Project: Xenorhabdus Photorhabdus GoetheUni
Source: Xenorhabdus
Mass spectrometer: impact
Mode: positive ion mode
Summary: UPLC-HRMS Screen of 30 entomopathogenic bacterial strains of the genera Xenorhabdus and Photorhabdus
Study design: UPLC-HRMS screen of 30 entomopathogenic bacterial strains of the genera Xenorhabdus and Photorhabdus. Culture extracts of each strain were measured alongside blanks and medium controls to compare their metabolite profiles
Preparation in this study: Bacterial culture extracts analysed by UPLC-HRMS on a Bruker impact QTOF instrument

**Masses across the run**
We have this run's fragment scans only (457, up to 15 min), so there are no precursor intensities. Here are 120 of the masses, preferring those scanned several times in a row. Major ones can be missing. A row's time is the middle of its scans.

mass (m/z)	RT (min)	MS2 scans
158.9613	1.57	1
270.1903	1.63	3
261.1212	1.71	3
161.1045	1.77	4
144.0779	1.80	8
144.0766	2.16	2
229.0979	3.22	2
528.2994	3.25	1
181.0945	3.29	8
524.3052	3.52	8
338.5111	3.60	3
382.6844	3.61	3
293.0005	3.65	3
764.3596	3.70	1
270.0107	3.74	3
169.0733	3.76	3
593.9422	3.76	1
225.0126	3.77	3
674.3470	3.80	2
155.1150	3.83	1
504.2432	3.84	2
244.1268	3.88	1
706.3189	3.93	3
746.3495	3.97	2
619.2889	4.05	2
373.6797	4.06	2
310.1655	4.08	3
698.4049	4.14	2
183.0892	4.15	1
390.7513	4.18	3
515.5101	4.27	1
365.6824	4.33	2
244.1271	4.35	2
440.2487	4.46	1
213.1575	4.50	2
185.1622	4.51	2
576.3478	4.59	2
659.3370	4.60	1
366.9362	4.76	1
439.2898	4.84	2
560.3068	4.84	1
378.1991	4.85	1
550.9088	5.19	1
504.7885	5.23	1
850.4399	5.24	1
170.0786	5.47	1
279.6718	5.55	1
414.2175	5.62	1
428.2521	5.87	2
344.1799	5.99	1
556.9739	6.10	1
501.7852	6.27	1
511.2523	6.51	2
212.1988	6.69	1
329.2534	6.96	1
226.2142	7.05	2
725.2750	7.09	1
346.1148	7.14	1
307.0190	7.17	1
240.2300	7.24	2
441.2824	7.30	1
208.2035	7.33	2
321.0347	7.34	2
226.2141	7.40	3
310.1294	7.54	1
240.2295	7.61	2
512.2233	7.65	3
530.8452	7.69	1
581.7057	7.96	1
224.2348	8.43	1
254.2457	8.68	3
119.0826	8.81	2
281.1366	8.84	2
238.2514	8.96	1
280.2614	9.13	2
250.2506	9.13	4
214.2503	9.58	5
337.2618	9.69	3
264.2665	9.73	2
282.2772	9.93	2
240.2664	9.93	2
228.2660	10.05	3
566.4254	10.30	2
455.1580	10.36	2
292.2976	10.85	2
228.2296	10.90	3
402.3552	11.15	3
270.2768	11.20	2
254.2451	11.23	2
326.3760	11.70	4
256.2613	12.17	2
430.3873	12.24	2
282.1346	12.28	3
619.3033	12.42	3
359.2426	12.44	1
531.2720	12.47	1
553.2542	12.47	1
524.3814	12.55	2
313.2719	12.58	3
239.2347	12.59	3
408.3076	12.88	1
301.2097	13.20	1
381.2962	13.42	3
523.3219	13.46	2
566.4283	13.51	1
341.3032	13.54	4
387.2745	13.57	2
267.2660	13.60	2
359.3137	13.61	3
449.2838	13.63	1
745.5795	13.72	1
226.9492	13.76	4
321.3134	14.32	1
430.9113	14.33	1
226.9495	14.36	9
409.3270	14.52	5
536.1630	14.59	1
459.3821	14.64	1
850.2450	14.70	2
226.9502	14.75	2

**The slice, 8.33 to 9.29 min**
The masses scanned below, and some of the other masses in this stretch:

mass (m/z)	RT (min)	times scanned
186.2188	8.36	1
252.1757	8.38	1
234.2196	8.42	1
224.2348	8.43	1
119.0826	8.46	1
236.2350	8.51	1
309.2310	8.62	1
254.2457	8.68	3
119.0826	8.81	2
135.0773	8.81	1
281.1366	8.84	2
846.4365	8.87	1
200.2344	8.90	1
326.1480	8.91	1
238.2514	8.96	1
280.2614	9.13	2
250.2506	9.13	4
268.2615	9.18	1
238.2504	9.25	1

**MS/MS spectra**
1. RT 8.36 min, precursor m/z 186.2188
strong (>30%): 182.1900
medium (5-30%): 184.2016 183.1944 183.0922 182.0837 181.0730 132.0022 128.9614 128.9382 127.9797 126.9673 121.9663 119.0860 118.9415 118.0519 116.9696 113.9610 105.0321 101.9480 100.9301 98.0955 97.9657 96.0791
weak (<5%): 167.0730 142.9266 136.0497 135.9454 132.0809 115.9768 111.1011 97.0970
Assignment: Tentative composition C12H28N+. This scan alone may not settle the call. Some main peaks are unassigned, so the spectrum may be mixed.

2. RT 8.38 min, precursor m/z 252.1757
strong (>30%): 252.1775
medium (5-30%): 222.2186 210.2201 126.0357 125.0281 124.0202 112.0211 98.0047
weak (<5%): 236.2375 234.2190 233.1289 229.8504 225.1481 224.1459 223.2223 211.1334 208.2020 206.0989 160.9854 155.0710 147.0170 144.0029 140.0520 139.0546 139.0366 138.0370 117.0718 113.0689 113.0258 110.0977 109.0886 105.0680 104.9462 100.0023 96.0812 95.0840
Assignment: Small ions: 96.0812 C6H10N+.

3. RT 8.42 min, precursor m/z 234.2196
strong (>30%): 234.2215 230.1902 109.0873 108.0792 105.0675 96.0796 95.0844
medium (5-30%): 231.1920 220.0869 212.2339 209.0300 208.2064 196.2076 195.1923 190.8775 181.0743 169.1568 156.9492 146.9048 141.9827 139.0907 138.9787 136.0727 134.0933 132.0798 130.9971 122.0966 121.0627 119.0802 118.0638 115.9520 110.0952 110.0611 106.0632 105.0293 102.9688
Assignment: Tentative composition C16H28N+.
Possible structures for C16H27N [M+H]+ (probability): 0.10 CC1CC2CCCCCCCC=CC=C2N1C; 0.90 something else
Annotated peaks: 234.2215 = C16H28N+ precursor; 122.0966 = C8H12N+ (C8H16 lost); 110.0952 = C7H12N+ (C9H16 lost); 108.0792 = C7H10N+ (C9H18 lost); 106.0632 = C7H8N+ (C9H20 lost); 105.0675 = C8H9+ (C8H19N lost); 96.0796 = C6H10N+ (C10H18 lost); 95.0844 = C7H11+ (C9H17N lost)

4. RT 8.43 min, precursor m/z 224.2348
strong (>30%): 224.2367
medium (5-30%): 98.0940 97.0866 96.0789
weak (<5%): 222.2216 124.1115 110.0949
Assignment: Candidate ion formulas, none certain: C15H30N+ 0.71. The first would be C15H29N as [M+H]+. Under C15H30N+: assigned product ions: 124.1115 C8H14N+, 110.0949 C7H12N+, 98.0940 C6H12N+, 96.0789 C6H10N+.

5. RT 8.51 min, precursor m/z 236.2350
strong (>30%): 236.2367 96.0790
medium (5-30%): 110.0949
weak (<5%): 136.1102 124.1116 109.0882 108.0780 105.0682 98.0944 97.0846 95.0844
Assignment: Tentative composition C16H30N+.
Annotated peaks: 236.2367 = C16H30N+ precursor; 136.1102 = C9H14N+ (C7H16 lost); 124.1116 = C8H14N+ (C8H16 lost); 110.0949 = C7H12N+ (C9H18 lost); 108.0780 = C7H10N+ (C9H20 lost); 105.0682 = C8H9+; 98.0944 = C6H12N+ (C10H18 lost); 96.0790 = C6H10N+ (C10H20 lost); 95.0844 = C7H11+ (C9H19N lost)

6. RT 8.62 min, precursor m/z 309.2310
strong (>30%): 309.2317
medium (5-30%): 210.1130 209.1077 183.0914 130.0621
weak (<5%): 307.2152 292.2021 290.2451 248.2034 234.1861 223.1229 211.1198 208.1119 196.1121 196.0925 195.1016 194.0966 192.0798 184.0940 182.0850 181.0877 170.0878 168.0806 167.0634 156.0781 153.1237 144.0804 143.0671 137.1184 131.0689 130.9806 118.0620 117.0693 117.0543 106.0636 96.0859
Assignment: Likely formula C21H28N2 ([M+H]+, ion C21H29N2+).
Annotated peaks: 309.2317 = C21H29N2+ precursor; 292.2021 = C21H26N+ (NH3 lost); 223.1229 = C15H15N2+ (C6H14 lost); 211.1198 = C14H15N2+ (C7H14 lost); 209.1077 = C14H13N2+ (C7H16 lost); 208.1119 = C15H14N+ (C6H15N lost); 196.1121 = C14H14N+ (C7H15N lost); 194.0966 = C14H12N+ (C7H17N lost); 183.0914 = C12H11N2+ (C9H18 lost); 168.0806 = C12H10N+ (C9H19N lost); 156.0781 = C11H10N+ (C10H19N lost); 144.0804 = C10H10N+ (C11H19N lost); 130.0621 = C9H8N+ (C12H21N lost); 117.0693 = C9H9+ (C12H20N2 lost); 106.0636 = C7H8N+

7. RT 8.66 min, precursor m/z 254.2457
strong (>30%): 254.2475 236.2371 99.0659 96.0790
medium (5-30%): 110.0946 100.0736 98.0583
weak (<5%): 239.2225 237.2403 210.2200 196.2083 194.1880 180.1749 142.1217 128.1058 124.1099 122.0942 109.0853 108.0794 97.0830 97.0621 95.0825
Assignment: Composition C16H32NO+; not identified further.
Annotated peaks: 254.2475 = C16H32NO+ precursor; 236.2371 = C16H30N+ (H2O lost); 210.2200 = C14H28N+ (C2H4O lost); 194.1880 = C13H24N+ (C3H8O lost); 180.1749 = C12H22N+ (C4H10O lost); 142.1217 = C8H16NO+ (C8H16 lost); 128.1058 = C7H14NO+ (C9H18 lost); 124.1099 = C8H14N+ (C8H18O lost); 122.0942 = C8H12N+; 110.0946 = C7H12N+ (C9H20O lost); 108.0794 = C7H10N+; 100.0736 = C5H10NO+ (C11H22 lost); 98.0583 = C5H8NO+ (C11H24 lost); 97.0621 = C6H9O+ (C10H23N lost); 96.0790 = C6H10N+ (C10H22O lost)

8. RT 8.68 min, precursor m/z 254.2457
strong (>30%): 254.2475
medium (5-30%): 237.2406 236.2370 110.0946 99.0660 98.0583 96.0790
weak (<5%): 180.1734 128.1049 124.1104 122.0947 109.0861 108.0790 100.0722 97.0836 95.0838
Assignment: Composition C16H32NO+; not identified further.
Annotated peaks: 254.2475 = C16H32NO+ precursor; 236.2370 = C16H30N+ (H2O lost); 180.1734 = C12H22N+ (C4H10O lost); 128.1049 = C7H14NO+ (C9H18 lost); 124.1104 = C8H14N+ (C8H18O lost); 122.0947 = C8H12N+; 110.0946 = C7H12N+ (C9H20O lost); 108.0790 = C7H10N+; 98.0583 = C5H8NO+ (C11H24 lost); 96.0790 = C6H10N+ (C10H22O lost); 95.0838 = C7H11+ (C9H21NO lost)

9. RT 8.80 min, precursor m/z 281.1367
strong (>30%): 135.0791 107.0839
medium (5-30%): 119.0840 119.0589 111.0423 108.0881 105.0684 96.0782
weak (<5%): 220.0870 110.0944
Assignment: Composition C15H21O5+; not identified further.
Possible structures (probability): 0.06 C=CC1=CC=C(C2OCC3OC(O)CC(O)C3O2)CC1 as [M+H]+; 0.04 Cc1ccc(C2OC(CO)C(O)C(C(O)CO)O2)cc1C as [M+H-H2O]+; 0.90 something else
Annotated peaks: 135.0791 = C9H11O+ (C6H10O4 lost); 119.0840 = C9H11+ (C6H10O5 lost); 111.0423 = C6H7O2+ (C9H14O3 lost); 107.0839 = C8H11+ (C7H10O5 lost); 105.0684 = C8H9+ (C7H12O5 lost)

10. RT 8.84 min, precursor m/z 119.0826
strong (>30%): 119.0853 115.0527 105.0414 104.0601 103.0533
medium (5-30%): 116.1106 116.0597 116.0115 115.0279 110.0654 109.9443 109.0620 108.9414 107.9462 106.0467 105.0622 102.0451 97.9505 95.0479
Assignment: Tentative composition C9H11+.

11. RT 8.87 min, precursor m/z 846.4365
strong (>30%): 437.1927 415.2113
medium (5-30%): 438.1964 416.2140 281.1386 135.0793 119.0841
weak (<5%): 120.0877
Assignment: Tentative composition C48H64NO12+. Another ion of the same compound would help confirm this.
Annotated peaks: 135.0793 = C9H11O+; 119.0841 = C9H11+

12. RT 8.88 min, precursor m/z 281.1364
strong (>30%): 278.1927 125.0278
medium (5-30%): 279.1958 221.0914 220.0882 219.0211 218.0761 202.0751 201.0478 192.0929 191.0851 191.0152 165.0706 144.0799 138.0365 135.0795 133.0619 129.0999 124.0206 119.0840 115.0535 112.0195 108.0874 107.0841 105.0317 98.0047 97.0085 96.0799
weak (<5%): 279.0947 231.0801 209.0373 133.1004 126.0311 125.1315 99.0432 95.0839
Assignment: Composition C15H21O5+; not identified further. This scan alone may not settle the call. Some main peaks are unassigned, so the spectrum may be mixed.

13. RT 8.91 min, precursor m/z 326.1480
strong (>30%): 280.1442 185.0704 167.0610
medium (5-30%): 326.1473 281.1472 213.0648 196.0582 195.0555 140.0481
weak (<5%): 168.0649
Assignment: Likely formula C18H19N3O3 ([M+H]+, ion C18H20N3O3+).
Possible structures for C18H19N3O3 [M+H]+ (probability): 0.12 CCC(C)C(NC(=O)c1cc2c(cn1)[nH]c1ccccc12)C(=O)O; 0.09 CCC(C)C(NC(=O)c1nccc2c1[nH]c1ccccc12)C(=O)O (in silico); 0.05 CC(C)CC(NC(=O)c1cc2c(cn1)[nH]c1ccccc12)C(=O)O; 0.74 something else
Annotated peaks: 326.1473 = C18H20N3O3+ precursor; 280.1442 = C17H18N3O+ (CH2O2 lost); 213.0648 = C12H9N2O2+ (C6H11NO lost); 195.0555 = C12H7N2O+ (C6H13NO2 lost); 185.0704 = C11H9N2O+ (C7H11NO2 lost); 140.0481 = C10H6N+ (C8H14N2O3 lost)

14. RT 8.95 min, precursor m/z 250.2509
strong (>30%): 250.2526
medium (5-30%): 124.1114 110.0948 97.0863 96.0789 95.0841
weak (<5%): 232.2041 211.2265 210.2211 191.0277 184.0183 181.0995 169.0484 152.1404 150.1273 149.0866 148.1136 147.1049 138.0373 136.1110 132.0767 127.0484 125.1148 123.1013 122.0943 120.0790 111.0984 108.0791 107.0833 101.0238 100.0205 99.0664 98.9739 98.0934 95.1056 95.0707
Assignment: Composition C17H32N+; not identified further.
Annotated peaks: 250.2526 = C17H32N+ precursor; 210.2211 = C14H28N+ (C3H4 lost); 152.1404 = C10H18N+ (C7H14 lost); 150.1273 = C10H16N+ (C7H16 lost); 136.1110 = C9H14N+ (C8H18 lost); 124.1114 = C8H14N+ (C9H18 lost); 122.0943 = C8H12N+ (C9H20 lost); 110.0948 = C7H12N+ (C10H20 lost); 108.0791 = C7H10N+ (C10H22 lost); 107.0833 = C8H11+ (C9H21N lost); 96.0789 = C6H10N+ (C11H22 lost); 95.0841 = C7H11+ (C10H21N lost)

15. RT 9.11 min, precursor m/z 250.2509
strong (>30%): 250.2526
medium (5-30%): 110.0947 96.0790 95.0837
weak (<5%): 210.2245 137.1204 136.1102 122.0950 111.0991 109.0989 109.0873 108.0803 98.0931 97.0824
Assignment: Composition C17H32N+; not identified further.
Annotated peaks: 250.2526 = C17H32N+ precursor; 136.1102 = C9H14N+ (C8H18 lost); 122.0950 = C8H12N+ (C9H20 lost); 110.0947 = C7H12N+ (C10H20 lost); 109.0989 = C8H13+ (C9H19N lost); 108.0803 = C7H10N+ (C10H22 lost); 96.0790 = C6H10N+ (C11H22 lost); 95.0837 = C7H11+ (C10H21N lost)

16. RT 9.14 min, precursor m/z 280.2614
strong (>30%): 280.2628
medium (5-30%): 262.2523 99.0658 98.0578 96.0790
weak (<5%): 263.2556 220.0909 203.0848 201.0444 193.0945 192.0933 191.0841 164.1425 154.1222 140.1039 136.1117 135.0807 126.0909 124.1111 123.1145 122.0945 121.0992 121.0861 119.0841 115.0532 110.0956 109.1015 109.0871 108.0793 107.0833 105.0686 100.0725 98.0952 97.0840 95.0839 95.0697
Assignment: Composition C18H34NO+; not identified further.
Annotated peaks: 280.2628 = C18H34NO+ precursor; 262.2523 = C18H32N+ (H2O lost); 164.1425 = C11H18N+ (C7H16O lost); 154.1222 = C9H16NO+ (C9H18 lost); 140.1039 = C8H14NO+ (C10H20 lost); 136.1117 = C9H14N+ (C9H20O lost); 135.0807 = C9H11O+; 126.0909 = C7H12NO+ (C11H22 lost); 124.1111 = C8H14N+ (C10H20O lost); 123.1145 = C9H15+ (C9H19NO lost); 122.0945 = C8H12N+ (C10H22O lost); 121.0992 = C9H13+ (C9H21NO lost); 119.0841 = C9H11+; 110.0956 = C7H12N+ (C11H22O lost); 109.1015 = C8H13+ (C10H21NO lost); 108.0793 = C7H10N+ (C11H24O lost); 107.0833 = C8H11+ (C10H23NO lost); 105.0686 = C8H9+; 98.0952 = C6H12N+ (C12H22O lost); 98.0578 = C5H8NO+ (C13H26 lost); 96.0790 = C6H10N+ (C12H24O lost); 95.0839 = C7H11+ (C11H23NO lost)

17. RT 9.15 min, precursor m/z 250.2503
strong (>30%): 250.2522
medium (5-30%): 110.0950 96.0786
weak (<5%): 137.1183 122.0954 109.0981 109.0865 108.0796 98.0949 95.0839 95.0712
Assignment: Composition C17H32N+; not identified further.
Annotated peaks: 250.2522 = C17H32N+ precursor; 122.0954 = C8H12N+ (C9H20 lost); 110.0950 = C7H12N+ (C10H20 lost); 108.0796 = C7H10N+ (C10H22 lost); 98.0949 = C6H12N+ (C11H20 lost); 96.0786 = C6H10N+ (C11H22 lost); 95.0839 = C7H11+ (C10H21N lost)

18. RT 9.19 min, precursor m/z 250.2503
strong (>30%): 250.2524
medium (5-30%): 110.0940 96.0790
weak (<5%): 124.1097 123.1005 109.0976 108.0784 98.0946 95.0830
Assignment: Composition C17H32N+; not identified further.
Annotated peaks: 250.2524 = C17H32N+ precursor; 124.1097 = C8H14N+ (C9H18 lost); 110.0940 = C7H12N+ (C10H20 lost); 108.0784 = C7H10N+ (C10H22 lost); 98.0946 = C6H12N+ (C11H20 lost); 96.0790 = C6H10N+ (C11H22 lost); 95.0830 = C7H11+ (C10H21N lost)

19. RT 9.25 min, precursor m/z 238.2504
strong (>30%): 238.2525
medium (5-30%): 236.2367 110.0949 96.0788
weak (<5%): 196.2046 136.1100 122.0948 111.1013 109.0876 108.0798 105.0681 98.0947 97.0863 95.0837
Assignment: Tentative composition C16H32N+. This scan alone may not settle the call.
Annotated peaks: 238.2525 = C16H32N+ precursor; 196.2046 = C13H26N+ (C3H6 lost); 110.0949 = C7H12N+ (C9H20 lost); 98.0947 = C6H12N+ (C10H20 lost); 96.0788 = C6H10N+ (C10H22 lost); 95.0837 = C7H11+ (C9H21N lost)

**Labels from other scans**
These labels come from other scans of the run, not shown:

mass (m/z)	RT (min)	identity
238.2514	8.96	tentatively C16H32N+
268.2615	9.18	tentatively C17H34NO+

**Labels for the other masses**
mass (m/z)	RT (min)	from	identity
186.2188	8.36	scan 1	tentatively C12H28N+ (the spectrum may be mixed)
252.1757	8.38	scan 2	unknown
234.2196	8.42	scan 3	tentatively C16H28N+
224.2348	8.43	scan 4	unknown
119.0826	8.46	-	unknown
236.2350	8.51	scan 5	tentatively C16H30N+
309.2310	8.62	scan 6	probably C21H28N2 [M+H]+
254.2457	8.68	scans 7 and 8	C16H32NO+
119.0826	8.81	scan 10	tentatively C9H11+
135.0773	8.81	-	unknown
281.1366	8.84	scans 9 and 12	C15H21O5+
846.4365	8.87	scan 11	tentatively C48H64NO12+
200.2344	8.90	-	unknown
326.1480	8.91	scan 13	probably C18H19N3O3 [M+H]+
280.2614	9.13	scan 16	C18H34NO+
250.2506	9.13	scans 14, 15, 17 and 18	C17H32N+
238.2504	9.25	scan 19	tentatively C16H32N+